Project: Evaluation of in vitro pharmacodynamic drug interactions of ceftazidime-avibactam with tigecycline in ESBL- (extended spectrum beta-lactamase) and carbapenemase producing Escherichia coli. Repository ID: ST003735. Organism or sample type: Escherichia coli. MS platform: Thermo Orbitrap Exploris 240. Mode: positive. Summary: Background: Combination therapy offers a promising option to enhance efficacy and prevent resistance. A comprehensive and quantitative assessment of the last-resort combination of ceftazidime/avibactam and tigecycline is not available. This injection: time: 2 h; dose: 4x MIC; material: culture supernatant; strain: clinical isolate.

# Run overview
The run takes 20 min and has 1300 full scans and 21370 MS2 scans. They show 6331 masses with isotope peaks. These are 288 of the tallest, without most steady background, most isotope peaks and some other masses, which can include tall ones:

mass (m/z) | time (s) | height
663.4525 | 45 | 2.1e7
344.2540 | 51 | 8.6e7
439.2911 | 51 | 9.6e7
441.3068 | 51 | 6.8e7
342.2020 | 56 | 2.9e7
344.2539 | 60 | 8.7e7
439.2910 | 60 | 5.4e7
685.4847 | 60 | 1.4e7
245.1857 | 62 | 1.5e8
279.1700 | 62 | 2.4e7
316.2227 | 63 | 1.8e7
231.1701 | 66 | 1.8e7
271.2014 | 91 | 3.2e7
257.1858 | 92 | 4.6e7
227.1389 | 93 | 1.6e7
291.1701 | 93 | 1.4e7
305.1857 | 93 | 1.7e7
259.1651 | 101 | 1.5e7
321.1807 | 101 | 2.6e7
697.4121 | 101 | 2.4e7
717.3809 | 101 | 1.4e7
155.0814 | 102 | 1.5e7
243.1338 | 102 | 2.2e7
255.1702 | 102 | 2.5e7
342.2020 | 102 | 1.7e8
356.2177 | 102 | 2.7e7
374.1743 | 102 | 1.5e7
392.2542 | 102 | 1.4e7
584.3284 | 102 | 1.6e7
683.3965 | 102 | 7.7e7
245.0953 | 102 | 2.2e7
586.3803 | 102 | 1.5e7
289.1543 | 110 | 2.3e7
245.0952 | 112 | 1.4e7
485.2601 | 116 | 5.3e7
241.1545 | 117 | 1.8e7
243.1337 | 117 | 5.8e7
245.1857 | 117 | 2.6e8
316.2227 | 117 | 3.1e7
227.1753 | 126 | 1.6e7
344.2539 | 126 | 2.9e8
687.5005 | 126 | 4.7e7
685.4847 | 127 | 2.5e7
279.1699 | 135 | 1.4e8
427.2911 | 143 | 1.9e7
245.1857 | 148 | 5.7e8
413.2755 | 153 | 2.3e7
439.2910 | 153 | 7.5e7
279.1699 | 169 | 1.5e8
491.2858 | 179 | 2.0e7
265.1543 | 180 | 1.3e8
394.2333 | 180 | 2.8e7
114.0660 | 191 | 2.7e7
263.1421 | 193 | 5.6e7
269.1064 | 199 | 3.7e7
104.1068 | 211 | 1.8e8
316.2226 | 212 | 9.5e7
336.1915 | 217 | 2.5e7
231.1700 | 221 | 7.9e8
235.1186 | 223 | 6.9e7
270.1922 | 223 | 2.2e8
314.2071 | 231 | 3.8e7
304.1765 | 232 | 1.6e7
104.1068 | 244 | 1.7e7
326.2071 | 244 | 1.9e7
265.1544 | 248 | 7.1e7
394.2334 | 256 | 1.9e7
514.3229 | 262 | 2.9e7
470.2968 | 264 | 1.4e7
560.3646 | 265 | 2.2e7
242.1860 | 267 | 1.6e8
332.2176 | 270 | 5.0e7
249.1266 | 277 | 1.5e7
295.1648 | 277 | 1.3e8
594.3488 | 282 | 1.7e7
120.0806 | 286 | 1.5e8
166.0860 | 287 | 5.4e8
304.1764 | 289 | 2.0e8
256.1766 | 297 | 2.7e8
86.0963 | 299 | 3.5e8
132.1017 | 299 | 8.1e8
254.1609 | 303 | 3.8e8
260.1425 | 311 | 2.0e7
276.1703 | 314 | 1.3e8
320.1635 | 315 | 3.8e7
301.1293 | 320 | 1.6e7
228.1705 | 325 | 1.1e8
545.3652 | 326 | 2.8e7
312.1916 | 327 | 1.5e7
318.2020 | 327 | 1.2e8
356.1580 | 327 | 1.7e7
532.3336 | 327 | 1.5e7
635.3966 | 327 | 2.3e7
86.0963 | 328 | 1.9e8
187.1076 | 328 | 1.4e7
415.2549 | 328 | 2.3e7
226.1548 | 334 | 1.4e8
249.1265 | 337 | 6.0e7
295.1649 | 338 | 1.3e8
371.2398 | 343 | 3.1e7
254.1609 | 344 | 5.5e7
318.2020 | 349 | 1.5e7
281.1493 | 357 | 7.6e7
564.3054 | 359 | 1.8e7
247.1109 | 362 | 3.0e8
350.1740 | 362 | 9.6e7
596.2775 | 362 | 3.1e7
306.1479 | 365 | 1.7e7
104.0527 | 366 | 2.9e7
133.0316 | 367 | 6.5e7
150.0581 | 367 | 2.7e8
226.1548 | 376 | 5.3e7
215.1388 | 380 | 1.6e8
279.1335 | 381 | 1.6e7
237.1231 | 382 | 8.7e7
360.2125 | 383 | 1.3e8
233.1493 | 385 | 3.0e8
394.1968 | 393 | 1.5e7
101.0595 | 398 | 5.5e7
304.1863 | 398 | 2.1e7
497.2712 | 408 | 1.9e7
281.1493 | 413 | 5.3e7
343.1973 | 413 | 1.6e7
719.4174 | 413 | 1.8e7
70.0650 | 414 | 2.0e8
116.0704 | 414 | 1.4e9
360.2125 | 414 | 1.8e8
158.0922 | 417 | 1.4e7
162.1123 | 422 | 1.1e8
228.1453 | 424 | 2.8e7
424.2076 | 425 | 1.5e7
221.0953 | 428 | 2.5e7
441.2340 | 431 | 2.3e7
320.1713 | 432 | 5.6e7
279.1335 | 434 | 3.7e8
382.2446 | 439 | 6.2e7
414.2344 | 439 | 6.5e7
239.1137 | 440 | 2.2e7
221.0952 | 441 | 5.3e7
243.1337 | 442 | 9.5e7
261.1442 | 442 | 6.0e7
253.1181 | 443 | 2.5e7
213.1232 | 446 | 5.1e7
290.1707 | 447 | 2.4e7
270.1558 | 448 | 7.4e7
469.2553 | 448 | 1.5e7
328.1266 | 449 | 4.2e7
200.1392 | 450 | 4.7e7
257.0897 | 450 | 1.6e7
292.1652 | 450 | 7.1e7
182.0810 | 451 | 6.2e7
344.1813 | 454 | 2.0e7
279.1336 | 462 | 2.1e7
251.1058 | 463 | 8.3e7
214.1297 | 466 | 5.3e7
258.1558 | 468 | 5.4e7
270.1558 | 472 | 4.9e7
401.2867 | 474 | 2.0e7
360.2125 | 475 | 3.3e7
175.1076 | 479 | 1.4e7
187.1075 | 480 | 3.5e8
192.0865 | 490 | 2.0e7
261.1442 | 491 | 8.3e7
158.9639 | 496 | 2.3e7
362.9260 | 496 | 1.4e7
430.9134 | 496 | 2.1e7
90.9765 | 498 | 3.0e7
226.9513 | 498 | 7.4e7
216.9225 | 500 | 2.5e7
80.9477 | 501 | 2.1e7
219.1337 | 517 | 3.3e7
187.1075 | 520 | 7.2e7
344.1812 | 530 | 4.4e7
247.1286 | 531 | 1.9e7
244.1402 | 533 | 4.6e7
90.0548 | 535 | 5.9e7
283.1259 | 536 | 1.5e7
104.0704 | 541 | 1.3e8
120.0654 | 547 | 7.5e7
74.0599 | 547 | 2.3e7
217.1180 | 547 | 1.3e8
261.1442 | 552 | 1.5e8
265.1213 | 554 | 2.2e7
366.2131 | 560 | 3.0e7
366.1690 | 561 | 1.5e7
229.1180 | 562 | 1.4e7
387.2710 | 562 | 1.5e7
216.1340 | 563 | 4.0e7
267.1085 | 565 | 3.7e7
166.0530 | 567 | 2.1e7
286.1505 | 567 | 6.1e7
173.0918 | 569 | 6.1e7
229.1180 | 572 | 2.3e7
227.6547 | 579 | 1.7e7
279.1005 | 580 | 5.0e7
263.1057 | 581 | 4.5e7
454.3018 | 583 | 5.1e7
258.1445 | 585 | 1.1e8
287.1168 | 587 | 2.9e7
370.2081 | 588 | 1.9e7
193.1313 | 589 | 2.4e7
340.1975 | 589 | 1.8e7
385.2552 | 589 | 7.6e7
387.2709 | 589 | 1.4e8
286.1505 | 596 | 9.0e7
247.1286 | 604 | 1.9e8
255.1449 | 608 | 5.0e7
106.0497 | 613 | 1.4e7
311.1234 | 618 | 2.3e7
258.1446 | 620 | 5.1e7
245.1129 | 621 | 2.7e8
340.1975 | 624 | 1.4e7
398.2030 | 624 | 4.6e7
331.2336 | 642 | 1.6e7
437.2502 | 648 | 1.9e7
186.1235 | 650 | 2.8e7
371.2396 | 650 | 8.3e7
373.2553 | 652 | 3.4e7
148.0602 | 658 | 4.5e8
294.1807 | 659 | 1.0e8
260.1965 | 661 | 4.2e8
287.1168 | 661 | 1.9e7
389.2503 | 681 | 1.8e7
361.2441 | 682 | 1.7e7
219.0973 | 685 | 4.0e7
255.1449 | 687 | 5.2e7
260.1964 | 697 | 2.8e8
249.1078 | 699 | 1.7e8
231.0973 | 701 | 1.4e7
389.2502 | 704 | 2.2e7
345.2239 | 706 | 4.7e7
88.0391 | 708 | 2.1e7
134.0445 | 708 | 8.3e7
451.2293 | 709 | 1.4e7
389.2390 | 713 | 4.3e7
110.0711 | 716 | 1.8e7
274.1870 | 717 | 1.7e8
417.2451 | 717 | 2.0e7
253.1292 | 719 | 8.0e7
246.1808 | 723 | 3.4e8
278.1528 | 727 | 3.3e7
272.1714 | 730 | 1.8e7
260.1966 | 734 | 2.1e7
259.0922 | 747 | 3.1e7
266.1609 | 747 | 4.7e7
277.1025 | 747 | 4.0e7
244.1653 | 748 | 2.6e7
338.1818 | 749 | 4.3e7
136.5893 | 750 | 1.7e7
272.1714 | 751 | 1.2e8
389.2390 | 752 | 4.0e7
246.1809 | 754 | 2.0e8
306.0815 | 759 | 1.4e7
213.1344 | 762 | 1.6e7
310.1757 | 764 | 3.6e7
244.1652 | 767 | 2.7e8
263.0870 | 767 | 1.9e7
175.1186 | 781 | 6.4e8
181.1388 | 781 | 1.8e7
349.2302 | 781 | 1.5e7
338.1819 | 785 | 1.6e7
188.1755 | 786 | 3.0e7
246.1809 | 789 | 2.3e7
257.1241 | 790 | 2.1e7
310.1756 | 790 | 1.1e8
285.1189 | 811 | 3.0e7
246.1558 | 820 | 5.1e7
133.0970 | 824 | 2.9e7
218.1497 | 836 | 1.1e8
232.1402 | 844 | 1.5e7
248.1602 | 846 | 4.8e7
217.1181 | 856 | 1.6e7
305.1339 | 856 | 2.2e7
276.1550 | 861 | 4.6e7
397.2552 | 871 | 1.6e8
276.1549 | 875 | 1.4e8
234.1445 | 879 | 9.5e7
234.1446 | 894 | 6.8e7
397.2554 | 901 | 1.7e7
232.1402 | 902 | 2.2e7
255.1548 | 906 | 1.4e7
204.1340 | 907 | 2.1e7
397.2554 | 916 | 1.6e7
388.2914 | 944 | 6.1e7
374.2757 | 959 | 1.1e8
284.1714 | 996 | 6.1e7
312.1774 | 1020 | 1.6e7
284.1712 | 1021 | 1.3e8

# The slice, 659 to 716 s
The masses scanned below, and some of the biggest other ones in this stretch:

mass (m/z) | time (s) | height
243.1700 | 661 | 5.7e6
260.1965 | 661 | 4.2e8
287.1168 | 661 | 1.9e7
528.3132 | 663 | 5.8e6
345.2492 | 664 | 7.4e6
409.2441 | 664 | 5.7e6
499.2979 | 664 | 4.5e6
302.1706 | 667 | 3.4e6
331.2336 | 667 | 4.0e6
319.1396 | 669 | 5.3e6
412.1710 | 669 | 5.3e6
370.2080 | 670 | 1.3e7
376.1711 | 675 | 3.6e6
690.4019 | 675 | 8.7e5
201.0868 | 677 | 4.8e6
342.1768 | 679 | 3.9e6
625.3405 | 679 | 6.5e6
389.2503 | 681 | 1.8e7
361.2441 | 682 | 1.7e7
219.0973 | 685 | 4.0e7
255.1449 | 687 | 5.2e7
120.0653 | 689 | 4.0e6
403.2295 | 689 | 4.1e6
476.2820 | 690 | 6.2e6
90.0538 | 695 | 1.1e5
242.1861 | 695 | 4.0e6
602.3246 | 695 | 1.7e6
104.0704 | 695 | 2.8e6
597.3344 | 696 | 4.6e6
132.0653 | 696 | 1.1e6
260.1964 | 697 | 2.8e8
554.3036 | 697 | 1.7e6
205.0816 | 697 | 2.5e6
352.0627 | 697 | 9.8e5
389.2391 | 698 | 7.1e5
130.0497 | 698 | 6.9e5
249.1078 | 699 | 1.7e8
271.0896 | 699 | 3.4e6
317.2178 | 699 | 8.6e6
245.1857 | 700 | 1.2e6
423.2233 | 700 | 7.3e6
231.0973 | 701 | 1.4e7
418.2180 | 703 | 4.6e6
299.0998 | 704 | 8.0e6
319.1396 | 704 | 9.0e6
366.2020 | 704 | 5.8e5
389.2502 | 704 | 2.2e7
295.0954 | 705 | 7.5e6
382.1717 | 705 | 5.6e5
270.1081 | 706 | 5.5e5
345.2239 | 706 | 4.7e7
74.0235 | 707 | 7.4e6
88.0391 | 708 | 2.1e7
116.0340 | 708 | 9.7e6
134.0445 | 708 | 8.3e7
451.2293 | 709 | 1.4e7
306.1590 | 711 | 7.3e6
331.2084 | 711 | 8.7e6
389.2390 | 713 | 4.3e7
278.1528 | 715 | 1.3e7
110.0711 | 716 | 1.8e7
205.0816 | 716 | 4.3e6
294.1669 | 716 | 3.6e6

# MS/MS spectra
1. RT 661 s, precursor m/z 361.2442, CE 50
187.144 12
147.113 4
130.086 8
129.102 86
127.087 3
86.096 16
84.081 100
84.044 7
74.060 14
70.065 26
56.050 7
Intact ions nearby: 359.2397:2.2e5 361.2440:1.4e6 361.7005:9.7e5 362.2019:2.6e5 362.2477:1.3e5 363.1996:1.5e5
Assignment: Likely formula C16H32N4O5 ([M+H]+, ion C16H33N4O5+).
Candidates for C16H32N4O5 [M+H]+, with the chance of each: Thr-Lys-Leu, CC(C)CC(NC(=O)C(CCCCN)NC(=O)C(N)C(C)O)C(=O)O 0.27; Thr-Lys-Ile, CCC(C)C(NC(=O)C(CCCCN)NC(=O)C(N)C(C)O)C(=O)O 0.05; none of these 0.68
Peak formulas, by exact mass: 56.050 C3H6N+; 70.065 C4H8N+; 74.060 C3H8NO+; 84.044 C4H6NO+; 84.081 C5H10N+; 86.096 C5H12N+; 129.102 C6H13N2O+; 130.086 C6H12NO2+; 147.113 C6H15N2O2+; 187.144 C9H19N2O2+

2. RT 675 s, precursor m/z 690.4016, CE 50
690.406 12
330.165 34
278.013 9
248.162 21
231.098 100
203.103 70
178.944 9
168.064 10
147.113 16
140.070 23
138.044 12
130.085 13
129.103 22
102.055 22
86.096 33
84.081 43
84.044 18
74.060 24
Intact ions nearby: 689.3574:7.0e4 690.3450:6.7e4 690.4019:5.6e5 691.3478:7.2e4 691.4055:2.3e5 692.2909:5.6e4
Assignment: Composition C30H56N7O11+; not identified further.
Peak formulas, by exact mass: 74.060 C3H8NO+; 84.044 C4H6NO+; 84.081 C5H10N+; 86.096 C5H12N+; 102.055 C4H8NO2+; 129.103 C6H13N2O+; 130.085 C6H12NO2+; 140.070 C7H10NO2+; 147.113 C6H15N2O2+; 168.064 C6H8N4O2+•; 248.162 C11H18N7+; 278.013 C8H8NO10+; 330.165 C14H24N3O6+; 690.406 C30H56N7O11+ (precursor)

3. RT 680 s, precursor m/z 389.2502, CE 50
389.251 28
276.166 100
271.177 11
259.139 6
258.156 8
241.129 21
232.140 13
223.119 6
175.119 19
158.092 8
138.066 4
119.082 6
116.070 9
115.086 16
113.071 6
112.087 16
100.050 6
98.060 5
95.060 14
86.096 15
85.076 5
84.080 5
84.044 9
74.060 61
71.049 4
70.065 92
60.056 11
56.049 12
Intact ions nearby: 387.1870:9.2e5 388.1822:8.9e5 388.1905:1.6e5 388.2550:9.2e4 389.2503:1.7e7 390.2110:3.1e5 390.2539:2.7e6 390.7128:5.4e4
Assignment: Composition C16H33N6O5+; not identified further.
Peak formulas, by exact mass: 56.049 C3H6N+; 70.065 C4H8N+; 71.049 C4H7O+; 74.060 C3H8NO+; 84.044 C4H6NO+; 84.080 C5H10N+; 85.076 C4H9N2+; 86.096 C5H12N+; 95.060 C5H7N2+; 98.060 C5H8NO+; 100.050 C3H6N3O+; 112.087 C5H10N3+; 113.071 C5H9N2O+; 115.086 C5H11N2O+; 116.070 C5H10NO2+; 119.082 C4H11N2O2+; 158.092 C6H12N3O2+; 175.119 C6H15N4O2+; 232.140 C8H18N5O3+; 241.129 C10H17N4O3+; 258.156 C10H20N5O3+; 259.139 C10H19N4O4+; 271.177 C12H23N4O3+; 276.166 C10H22N5O4+; 389.251 C16H33N6O5+ (precursor)

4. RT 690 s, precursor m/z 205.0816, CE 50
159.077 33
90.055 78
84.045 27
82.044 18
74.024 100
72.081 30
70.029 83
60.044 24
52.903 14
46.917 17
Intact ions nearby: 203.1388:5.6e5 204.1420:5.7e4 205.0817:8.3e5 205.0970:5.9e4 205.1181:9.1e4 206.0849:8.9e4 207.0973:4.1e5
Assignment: Likely formula C7H12N2O5 ([M+H]+, ion C7H13N2O5+).
Candidates for C7H12N2O5 [M+H]+, with the chance of each: beta-aspartyl-alanine, CC(NC(=O)CC(N)C(=O)O)C(=O)O 0.38; aspartylalanine, CC(NC(=O)C(N)CC(=O)O)C(=O)O 0.14; Ala-asp, CC(N)C(=O)NC(CC(=O)O)C(=O)O 0.03; none of these 0.45
Peak formulas, by exact mass: 60.044 C2H6NO+; 70.029 C3H4NO+; 72.081 C4H10N+; 74.024 C2H4NO2+; 84.045 C4H6NO+; 90.055 C3H8NO2+; 159.077 C6H11N2O3+ (CH2O2 lost)

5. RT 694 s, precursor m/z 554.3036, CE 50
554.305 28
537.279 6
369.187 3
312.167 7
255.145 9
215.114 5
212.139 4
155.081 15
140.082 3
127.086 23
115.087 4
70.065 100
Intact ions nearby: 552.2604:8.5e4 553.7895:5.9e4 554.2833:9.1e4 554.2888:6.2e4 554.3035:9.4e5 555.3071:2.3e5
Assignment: Likely formula C23H39N9O7 ([M+H]+, ion C23H40N9O7+).
Candidates for C23H39N9O7 [M+H]+, with the chance of each: CC(NC(=O)C1CCCN1C(=O)CN)C(=O)NCC(=O)N1CCCC1C(=O)NC(CCCN=C(N)N)C(=O)O 0.33; none of these 0.67
Peak formulas, by exact mass: 70.065 C4H8N+; 127.086 C6H11N2O+; 155.081 C7H11N2O2+; 215.114 C8H15N4O3+; 255.145 C11H19N4O3+; 312.167 C13H22N5O4+; 537.279 C23H37N8O7+ (NH3 lost); 554.305 C23H40N9O7+ (precursor)

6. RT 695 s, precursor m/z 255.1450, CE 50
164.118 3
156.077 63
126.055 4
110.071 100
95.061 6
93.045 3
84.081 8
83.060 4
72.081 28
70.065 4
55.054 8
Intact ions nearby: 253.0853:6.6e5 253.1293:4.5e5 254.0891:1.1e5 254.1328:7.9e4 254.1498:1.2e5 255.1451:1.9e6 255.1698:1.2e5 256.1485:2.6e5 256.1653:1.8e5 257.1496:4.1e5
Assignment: [M+H]+ of C11H18N4O3; probably valylhistidine, CC(C)C(N)C(=O)NC(Cc1cnc[nH]1)C(=O)O or a near isomer.
Peak formulas, by exact mass: 55.054 C4H7+; 72.081 C4H10N+; 84.081 C5H10N+; 95.061 C5H7N2+; 110.071 C5H8N3+; 156.077 C6H10N3O2+ (C5H9NO lost)

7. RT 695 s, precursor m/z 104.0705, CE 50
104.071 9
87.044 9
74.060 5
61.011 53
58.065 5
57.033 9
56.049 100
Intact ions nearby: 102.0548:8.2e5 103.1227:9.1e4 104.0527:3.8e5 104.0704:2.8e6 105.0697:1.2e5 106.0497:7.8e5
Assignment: Likely formula C4H9NO2 ([M+H]+, ion C4H10NO2+).
Candidates for C4H9NO2 [M+H]+, with the chance of each: (3-aminooxetan-3-yl)methanol, NC1(CO)COC1 0.11; none of these 0.89
Peak formulas, by exact mass: 56.049 C3H6N+ (CH4O2 lost); 57.033 C3H5O+ (CH5NO lost); 58.065 C3H8N+ (CH2O2 lost); 74.060 C3H8NO+ (CH2O lost); 87.044 C4H7O2+ (NH3 lost); 104.071 C4H10NO2+ (precursor)

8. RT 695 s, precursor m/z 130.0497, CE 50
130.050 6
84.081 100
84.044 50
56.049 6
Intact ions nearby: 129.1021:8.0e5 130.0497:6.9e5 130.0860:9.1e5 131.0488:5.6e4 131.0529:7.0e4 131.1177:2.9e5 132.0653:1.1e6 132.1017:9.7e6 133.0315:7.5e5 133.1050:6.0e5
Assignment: Composition C5H8NO3+; not identified further. May be an in-source fragment. Some main peaks are unassigned, so the spectrum may be mixed. The spectrum may be mixed.

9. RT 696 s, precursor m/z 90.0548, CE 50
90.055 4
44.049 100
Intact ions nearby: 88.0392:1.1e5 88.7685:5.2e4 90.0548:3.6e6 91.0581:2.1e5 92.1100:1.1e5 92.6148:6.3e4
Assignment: Likely formula C3H7NO2 ([M+H]+, ion C3H8NO2+). A better scan would help confirm this.
Candidates for C3H7NO2 [M+H]+, with the chance of each: Alanine, CC(N)C(=O)O 0.31; none of these 0.69
Peak formulas, by exact mass: 44.049 C2H6N+ (CH2O2 lost); 90.055 C3H8NO2+ (precursor)

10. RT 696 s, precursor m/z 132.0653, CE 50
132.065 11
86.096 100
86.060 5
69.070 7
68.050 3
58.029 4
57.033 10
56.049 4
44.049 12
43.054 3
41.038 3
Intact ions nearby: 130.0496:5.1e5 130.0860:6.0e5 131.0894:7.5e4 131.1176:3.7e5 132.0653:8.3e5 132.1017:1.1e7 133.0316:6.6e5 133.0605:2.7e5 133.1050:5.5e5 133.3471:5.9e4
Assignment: Composition C5H10NO3+; not identified further. Some main peaks are unassigned, so the spectrum may be mixed. The spectrum may be mixed.

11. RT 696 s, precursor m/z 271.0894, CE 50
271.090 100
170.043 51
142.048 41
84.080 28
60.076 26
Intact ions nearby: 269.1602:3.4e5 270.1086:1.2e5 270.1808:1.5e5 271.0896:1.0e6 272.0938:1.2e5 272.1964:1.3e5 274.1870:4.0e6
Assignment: Likely formula C9H16N2O6 ([M+Na]+, ion C9H16N2NaO6+). Likely class: Carboxylic acids and derivatives. A better scan would help confirm this.
Candidates for C9H16N2O6 [M+Na]+, with the chance of each: Thr-Glu, CC(O)C(N)C(=O)NC(CCC(=O)O)C(=O)O 0.42; gamma-glutamylthreonine, CC(O)C(NC(=O)CCC(N)C(=O)O)C(=O)O 0.06; none of these 0.52
Peak formulas, by exact mass: 84.080 C5H10N+; 142.048 C4H9NNaO3+; 170.043 C5H9NNaO4+; 271.090 C9H16N2NaO6+ (precursor)

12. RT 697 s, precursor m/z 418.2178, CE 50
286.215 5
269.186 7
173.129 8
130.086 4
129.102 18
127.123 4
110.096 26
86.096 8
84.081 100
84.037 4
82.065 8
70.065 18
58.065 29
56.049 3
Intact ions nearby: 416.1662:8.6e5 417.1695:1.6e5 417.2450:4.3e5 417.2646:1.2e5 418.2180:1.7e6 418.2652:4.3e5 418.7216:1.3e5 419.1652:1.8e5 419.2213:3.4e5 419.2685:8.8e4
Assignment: Tentative formulas, best first: C18H32N3O8+ 0.77. The first would be C18H31N3O8 as [M+H]+. If C18H32N3O8+: assigned product ions: 269.186 C14H25N2O3+, 173.129 C8H17N2O2+, 129.102 C6H13N2O+, 127.123 C7H15N2+, 110.096 C7H12N+, 86.096 C5H12N+, 84.081 C5H10N+, 82.065 C5H8N+, 70.065 C4H8N+, 58.065 C3H8N+.

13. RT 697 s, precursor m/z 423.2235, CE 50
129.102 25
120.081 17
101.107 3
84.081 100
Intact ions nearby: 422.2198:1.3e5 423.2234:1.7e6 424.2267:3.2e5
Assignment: [M+H]+ of C20H30N4O6; a weak lead is Lys-Phe-Glu, NCCCCC(N)C(=O)NC(Cc1ccccc1)C(=O)NC(CCC(=O)O)C(=O)O or something close to it.
Peak formulas, by exact mass: 84.081 C5H10N+; 120.081 C8H10N+; 129.102 C6H13N2O+

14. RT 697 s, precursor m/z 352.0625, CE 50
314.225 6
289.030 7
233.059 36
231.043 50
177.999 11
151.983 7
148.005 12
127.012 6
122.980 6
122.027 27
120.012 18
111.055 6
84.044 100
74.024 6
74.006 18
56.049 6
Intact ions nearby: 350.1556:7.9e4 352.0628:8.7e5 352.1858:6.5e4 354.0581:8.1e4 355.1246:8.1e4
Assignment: Likely formula C11H17N3O6S2 ([M+H]+, ion C11H18N3O6S2+). Likely class: Carboxylic acids and derivatives.
Candidates, with the chance of each: NC(CSSCC(NC(=O)C1CCC(=O)N1)C(=O)O)C(=O)O as [M+H]+ (in silico) 0.14; NC(CSSCC(NC(=O)C(N)CCC(=O)O)C(=O)O)C(=O)O as [M+H-H2O]+ (in silico) 0.04; none of these 0.82
Peak formulas, by exact mass: 56.049 C3H6N+; 74.006 C2H4NS+; 74.024 C2H4NO2+; 84.044 C4H6NO+; 111.055 C5H7N2O+; 120.012 C3H6NO2S+; 122.027 C3H8NO2S+; 148.005 C4H6NO3S+; 151.983 C3H6NO2S2+; 177.999 C5H8NO2S2+; 231.043 C8H11N2O4S+; 233.059 C8H13N2O4S+; 289.030 C10H13N2O4S2+ (CH5NO2 lost)

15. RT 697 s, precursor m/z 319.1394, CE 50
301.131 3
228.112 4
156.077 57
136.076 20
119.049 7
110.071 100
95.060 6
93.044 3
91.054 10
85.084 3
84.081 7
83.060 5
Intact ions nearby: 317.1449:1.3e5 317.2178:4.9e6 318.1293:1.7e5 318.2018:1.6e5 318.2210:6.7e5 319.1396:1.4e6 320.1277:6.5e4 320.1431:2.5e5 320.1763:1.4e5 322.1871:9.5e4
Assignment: [M+H]+ of C15H18N4O4; probably YH dipeptide, NC(Cc1ccc(O)cc1)C(=O)NC(Cc1cnc[nH]1)C(=O)O or a near isomer.
Peak formulas, by exact mass: 83.060 C4H7N2+; 84.081 C5H10N+; 91.054 C7H7+; 95.060 C5H7N2+; 110.071 C5H8N3+; 119.049 C8H7O+; 136.076 C8H10NO+; 156.077 C6H10N3O2+

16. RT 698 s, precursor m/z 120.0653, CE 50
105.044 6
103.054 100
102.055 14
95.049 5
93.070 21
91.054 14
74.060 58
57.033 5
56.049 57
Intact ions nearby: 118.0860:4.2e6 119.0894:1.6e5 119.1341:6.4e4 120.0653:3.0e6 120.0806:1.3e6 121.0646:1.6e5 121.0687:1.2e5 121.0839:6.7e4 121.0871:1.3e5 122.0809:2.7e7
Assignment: Likely formula C4H9NO3 ([M+H]+, ion C4H10NO3+).

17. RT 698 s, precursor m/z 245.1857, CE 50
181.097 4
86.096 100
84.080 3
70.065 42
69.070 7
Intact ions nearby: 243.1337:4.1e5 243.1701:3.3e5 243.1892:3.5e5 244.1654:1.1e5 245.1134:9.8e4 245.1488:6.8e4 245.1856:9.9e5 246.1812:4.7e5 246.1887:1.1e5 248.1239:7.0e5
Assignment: [M+H]+ of C12H24N2O3; a weak lead is H-Leu-Ile-OH, CCC(C)C(NC(=O)C(N)CC(C)C)C(=O)O or something close to it. Likely class: Carboxylic acids and derivatives.
Peak formulas, by exact mass: 69.070 C5H9+; 70.065 C4H8N+; 86.096 C5H12N+

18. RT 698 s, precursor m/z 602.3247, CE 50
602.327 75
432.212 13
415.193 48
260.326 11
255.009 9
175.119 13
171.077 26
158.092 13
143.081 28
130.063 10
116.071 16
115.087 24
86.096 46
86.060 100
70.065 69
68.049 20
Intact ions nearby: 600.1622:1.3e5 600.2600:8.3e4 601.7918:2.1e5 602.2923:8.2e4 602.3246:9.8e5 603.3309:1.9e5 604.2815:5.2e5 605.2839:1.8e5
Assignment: Likely formula C24H43N9O9 ([M+H]+, ion C24H44N9O9+).
Peak formulas, by exact mass: 68.049 C4H6N+; 70.065 C4H8N+; 86.060 C4H8NO+; 86.096 C5H12N+; 115.087 C5H11N2O+; 116.071 C5H10NO2+; 143.081 C6H11N2O2+; 158.092 C6H12N3O2+; 171.077 C7H11N2O3+; 175.119 C6H15N4O2+; 415.193 C16H27N6O7+; 602.327 C24H44N9O9+ (precursor)

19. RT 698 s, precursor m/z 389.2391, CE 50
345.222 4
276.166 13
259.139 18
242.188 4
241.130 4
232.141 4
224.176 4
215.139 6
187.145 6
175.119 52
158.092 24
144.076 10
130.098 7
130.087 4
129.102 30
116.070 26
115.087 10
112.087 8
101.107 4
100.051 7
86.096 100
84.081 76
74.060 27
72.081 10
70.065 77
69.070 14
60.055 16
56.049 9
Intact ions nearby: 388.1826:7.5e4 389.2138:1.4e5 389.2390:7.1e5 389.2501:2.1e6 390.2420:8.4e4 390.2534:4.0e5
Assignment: Likely formula C17H32N4O6 ([M+H]+, ion C17H33N4O6+). A better scan would help confirm this. The spectrum may be mixed.
Candidates for C17H32N4O6 [M+H]+, with the chance of each: Lys-Ile-Glu, CCC(C)C(NC(=O)C(N)CCCCN)C(=O)NC(CCC(=O)O)C(=O)O 0.27; Lys-Leu-Glu, CC(C)CC(NC(=O)C(N)CCCCN)C(=O)NC(CCC(=O)O)C(=O)O 0.10; none of these 0.63
Peak formulas, by exact mass: 56.049 C3H6N+; 69.070 C5H9+; 70.065 C4H8N+; 72.081 C4H10N+; 74.060 C3H8NO+; 84.081 C5H10N+; 86.096 C5H12N+; 100.051 C3H6N3O+; 112.087 C5H10N3+; 115.087 C5H11N2O+; 116.070 C5H10NO2+; 129.102 C6H13N2O+; 130.087 C6H12NO2+; 130.098 C5H12N3O+; 144.076 C5H10N3O2+; 158.092 C6H12N3O2+; 175.119 C6H15N4O2+; 187.145 C9H19N2O2+; 215.139 C10H19N2O3+; 259.139 C10H19N4O4+

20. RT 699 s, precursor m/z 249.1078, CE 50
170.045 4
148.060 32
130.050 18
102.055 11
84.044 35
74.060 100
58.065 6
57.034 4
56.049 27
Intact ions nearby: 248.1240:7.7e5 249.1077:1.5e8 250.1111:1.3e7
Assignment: Comes out with scan 11, and the two masses fit one molecule, C9H16N2O6, as [M+Na]+ there and [M+H]+ here. [M+H]+ of C9H16N2O6; probably Thr-Glu, CC(O)C(N)C(=O)NC(CCC(=O)O)C(=O)O or a near isomer. Likely class: Carboxylic acids and derivatives.
Peak formulas, by exact mass: 56.049 C3H6N+; 58.065 C3H8N+; 74.060 C3H8NO+; 84.044 C4H6NO+; 102.055 C4H8NO2+; 130.050 C5H8NO3+; 148.060 C5H10NO4+; 170.045 C7H8NO4+

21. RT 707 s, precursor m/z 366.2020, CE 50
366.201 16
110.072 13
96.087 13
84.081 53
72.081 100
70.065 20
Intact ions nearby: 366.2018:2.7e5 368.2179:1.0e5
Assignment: Likely formula C18H27N3O5 ([M+H]+, ion C18H28N3O5+).
Peak formulas, by exact mass: 70.065 C4H8N+; 72.081 C4H10N+; 84.081 C5H10N+; 110.072 C5H8N3+; 366.201 C18H28N3O5+ (precursor)

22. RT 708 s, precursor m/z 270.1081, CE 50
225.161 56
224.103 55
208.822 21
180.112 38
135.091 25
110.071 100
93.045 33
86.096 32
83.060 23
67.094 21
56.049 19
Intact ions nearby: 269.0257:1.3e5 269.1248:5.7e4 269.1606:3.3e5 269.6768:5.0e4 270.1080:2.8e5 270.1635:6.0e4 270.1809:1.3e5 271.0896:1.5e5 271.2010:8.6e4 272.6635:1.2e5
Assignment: Likely formula C11H15N3O5 ([M+H]+, ion C11H16N3O5+). Likely class: Carboxylic acids and derivatives.
Peak formulas, by exact mass: 56.049 C3H6N+; 83.060 C4H7N2+; 86.096 C5H12N+; 93.045 C5H5N2+; 110.071 C5H8N3+; 135.091 C8H11N2+; 180.112 C9H14N3O+ (C2H2O4 lost); 224.103 C10H14N3O3+ (CH2O2 lost)

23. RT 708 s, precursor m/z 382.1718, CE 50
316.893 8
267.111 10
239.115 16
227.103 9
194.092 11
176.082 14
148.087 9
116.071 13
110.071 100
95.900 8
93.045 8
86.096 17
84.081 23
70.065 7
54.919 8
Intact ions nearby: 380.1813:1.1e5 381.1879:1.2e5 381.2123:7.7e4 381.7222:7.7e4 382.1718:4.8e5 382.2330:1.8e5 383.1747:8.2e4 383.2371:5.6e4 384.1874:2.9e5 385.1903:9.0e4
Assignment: Composition C16H24N5O6+; not identified further.
Peak formulas, by exact mass: 70.065 C4H8N+; 84.081 C5H10N+; 86.096 C5H12N+; 93.045 C5H5N2+; 110.071 C5H8N3+; 116.071 C5H10NO2+; 148.087 C8H10N3+; 176.082 C9H10N3O+; 194.092 C9H12N3O2+; 227.103 C10H15N2O4+; 239.115 C12H17NO4+•

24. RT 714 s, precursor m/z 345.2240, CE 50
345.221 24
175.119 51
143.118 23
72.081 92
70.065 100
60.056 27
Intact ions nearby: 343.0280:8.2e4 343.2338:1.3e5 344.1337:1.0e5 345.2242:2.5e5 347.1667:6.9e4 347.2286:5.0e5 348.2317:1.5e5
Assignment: Likely formula C14H28N6O4 ([M+H]+, ion C14H29N6O4+).
Candidates for C14H28N6O4 [M+H]+, with the chance of each: alanylvalylarginine, CC(N)C(=O)NC(C(=O)NC(CCCN=C(N)N)C(=O)O)C(C)C 0.13; Val-Ala-Arg, CC(NC(=O)C(N)C(C)C)C(=O)NC(CCCN=C(N)N)C(=O)O 0.04; none of these 0.83
Peak formulas, by exact mass: 70.065 C4H8N+; 72.081 C4H10N+; 143.118 C7H15N2O+; 175.119 C6H15N4O2+; 345.221 C14H29N6O4+ (precursor)

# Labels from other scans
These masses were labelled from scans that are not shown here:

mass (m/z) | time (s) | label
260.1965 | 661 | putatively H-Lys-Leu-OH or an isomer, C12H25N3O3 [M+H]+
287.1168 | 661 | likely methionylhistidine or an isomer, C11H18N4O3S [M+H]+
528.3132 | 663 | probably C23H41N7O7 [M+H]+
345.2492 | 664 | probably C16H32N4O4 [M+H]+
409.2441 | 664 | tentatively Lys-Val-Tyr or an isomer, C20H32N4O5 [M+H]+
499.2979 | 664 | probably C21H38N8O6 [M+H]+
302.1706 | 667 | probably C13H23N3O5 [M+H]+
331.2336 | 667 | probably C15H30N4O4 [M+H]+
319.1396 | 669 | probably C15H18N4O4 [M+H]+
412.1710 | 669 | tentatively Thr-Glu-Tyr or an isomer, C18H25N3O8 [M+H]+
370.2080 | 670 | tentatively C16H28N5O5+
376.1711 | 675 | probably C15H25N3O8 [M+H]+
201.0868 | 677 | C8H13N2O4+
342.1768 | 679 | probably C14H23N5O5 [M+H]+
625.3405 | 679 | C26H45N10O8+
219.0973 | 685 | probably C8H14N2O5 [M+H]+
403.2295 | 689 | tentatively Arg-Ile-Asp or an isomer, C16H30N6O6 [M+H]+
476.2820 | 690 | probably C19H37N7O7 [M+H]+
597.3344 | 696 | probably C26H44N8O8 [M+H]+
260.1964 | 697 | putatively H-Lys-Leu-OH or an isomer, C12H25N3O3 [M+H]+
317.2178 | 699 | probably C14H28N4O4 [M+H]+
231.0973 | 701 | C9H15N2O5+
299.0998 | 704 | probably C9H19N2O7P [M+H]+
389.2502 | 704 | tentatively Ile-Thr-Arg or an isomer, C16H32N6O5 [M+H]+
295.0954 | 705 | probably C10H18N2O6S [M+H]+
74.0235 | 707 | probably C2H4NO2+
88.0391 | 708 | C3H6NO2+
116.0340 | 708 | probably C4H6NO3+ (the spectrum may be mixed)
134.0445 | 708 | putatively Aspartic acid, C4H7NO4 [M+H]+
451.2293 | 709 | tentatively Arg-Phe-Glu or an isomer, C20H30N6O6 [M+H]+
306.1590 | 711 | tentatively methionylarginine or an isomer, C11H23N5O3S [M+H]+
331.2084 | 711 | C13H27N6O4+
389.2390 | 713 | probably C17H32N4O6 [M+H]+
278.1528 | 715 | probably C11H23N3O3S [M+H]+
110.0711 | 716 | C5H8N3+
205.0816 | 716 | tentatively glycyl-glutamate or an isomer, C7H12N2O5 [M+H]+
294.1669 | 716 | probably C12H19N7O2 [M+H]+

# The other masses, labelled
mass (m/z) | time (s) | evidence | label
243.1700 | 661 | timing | probably [M+H-NH3]+ of the molecule that gives 260.1965 (putatively H-Lys-Leu-OH or an isomer)
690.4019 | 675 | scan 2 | C30H56N7O11+
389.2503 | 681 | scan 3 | C16H33N6O5+
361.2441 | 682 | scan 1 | probably C16H32N4O5 [M+H]+
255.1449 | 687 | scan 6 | likely valylhistidine or an isomer, C11H18N4O3 [M+H]+
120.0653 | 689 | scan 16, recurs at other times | probably C4H9NO3 [M+H]+ (perhaps background, or a peak's tail)
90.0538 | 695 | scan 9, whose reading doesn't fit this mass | unknown
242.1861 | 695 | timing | probably [M+H-H2O]+ of the molecule that gives 260.1964 (putatively H-Lys-Leu-OH or an isomer)
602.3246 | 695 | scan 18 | probably C24H43N9O9 [M+H]+
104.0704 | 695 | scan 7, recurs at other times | probably C4H9NO2 [M+H]+ (perhaps background, or a peak's tail)
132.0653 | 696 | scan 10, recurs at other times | probably C5H10NO3+ (the spectrum may be mixed) (perhaps background, or a peak's tail)
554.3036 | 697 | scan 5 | probably C23H39N9O7 [M+H]+
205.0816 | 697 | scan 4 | probably C7H12N2O5 [M+H]+
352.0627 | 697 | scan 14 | probably C11H17N3O6S2 [M+H]+
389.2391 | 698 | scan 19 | probably C17H32N4O6 [M+H]+ (the spectrum may be mixed)
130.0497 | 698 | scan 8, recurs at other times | probably C5H8NO3+ (the spectrum may be mixed) (perhaps background, or a peak's tail)
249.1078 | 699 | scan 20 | likely Thr-Glu or an isomer, C9H16N2O6 [M+H]+
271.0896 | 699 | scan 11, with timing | probably [M+Na]+ of the molecule that gives 249.1078 (likely Thr-Glu or an isomer)
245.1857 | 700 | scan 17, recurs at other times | tentatively H-Leu-Ile-OH or an isomer, C12H24N2O3 [M+H]+ (perhaps background, or a peak's tail)
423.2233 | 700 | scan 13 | tentatively Lys-Phe-Glu or an isomer, C20H30N4O6 [M+H]+
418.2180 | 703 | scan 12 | unknown
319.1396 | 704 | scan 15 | likely YH dipeptide or an isomer, C15H18N4O4 [M+H]+
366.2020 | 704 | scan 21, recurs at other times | probably C18H27N3O5 [M+H]+ (perhaps background, or a peak's tail)
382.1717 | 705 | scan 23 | C16H24N5O6+
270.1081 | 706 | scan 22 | probably C11H15N3O5 [M+H]+
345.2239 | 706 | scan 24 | probably C14H28N6O4 [M+H]+

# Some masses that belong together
- At 661 s, 2 masses probably come from one molecule, putatively H-Lys-Leu-OH or an isomer (C12H25N3O3): 260.1965 [M+H]+ and 243.1700 [M+H-NH3]+.
- At 697 s, 2 masses probably come from one molecule, putatively H-Lys-Leu-OH or an isomer (C12H25N3O3): 260.1964 [M+H]+ and 242.1861 [M+H-H2O]+.
- At 699 s, 2 masses probably come from one molecule, likely Thr-Glu or an isomer (C9H16N2O6): 249.1078 [M+H]+ and 271.0896 [M+Na]+.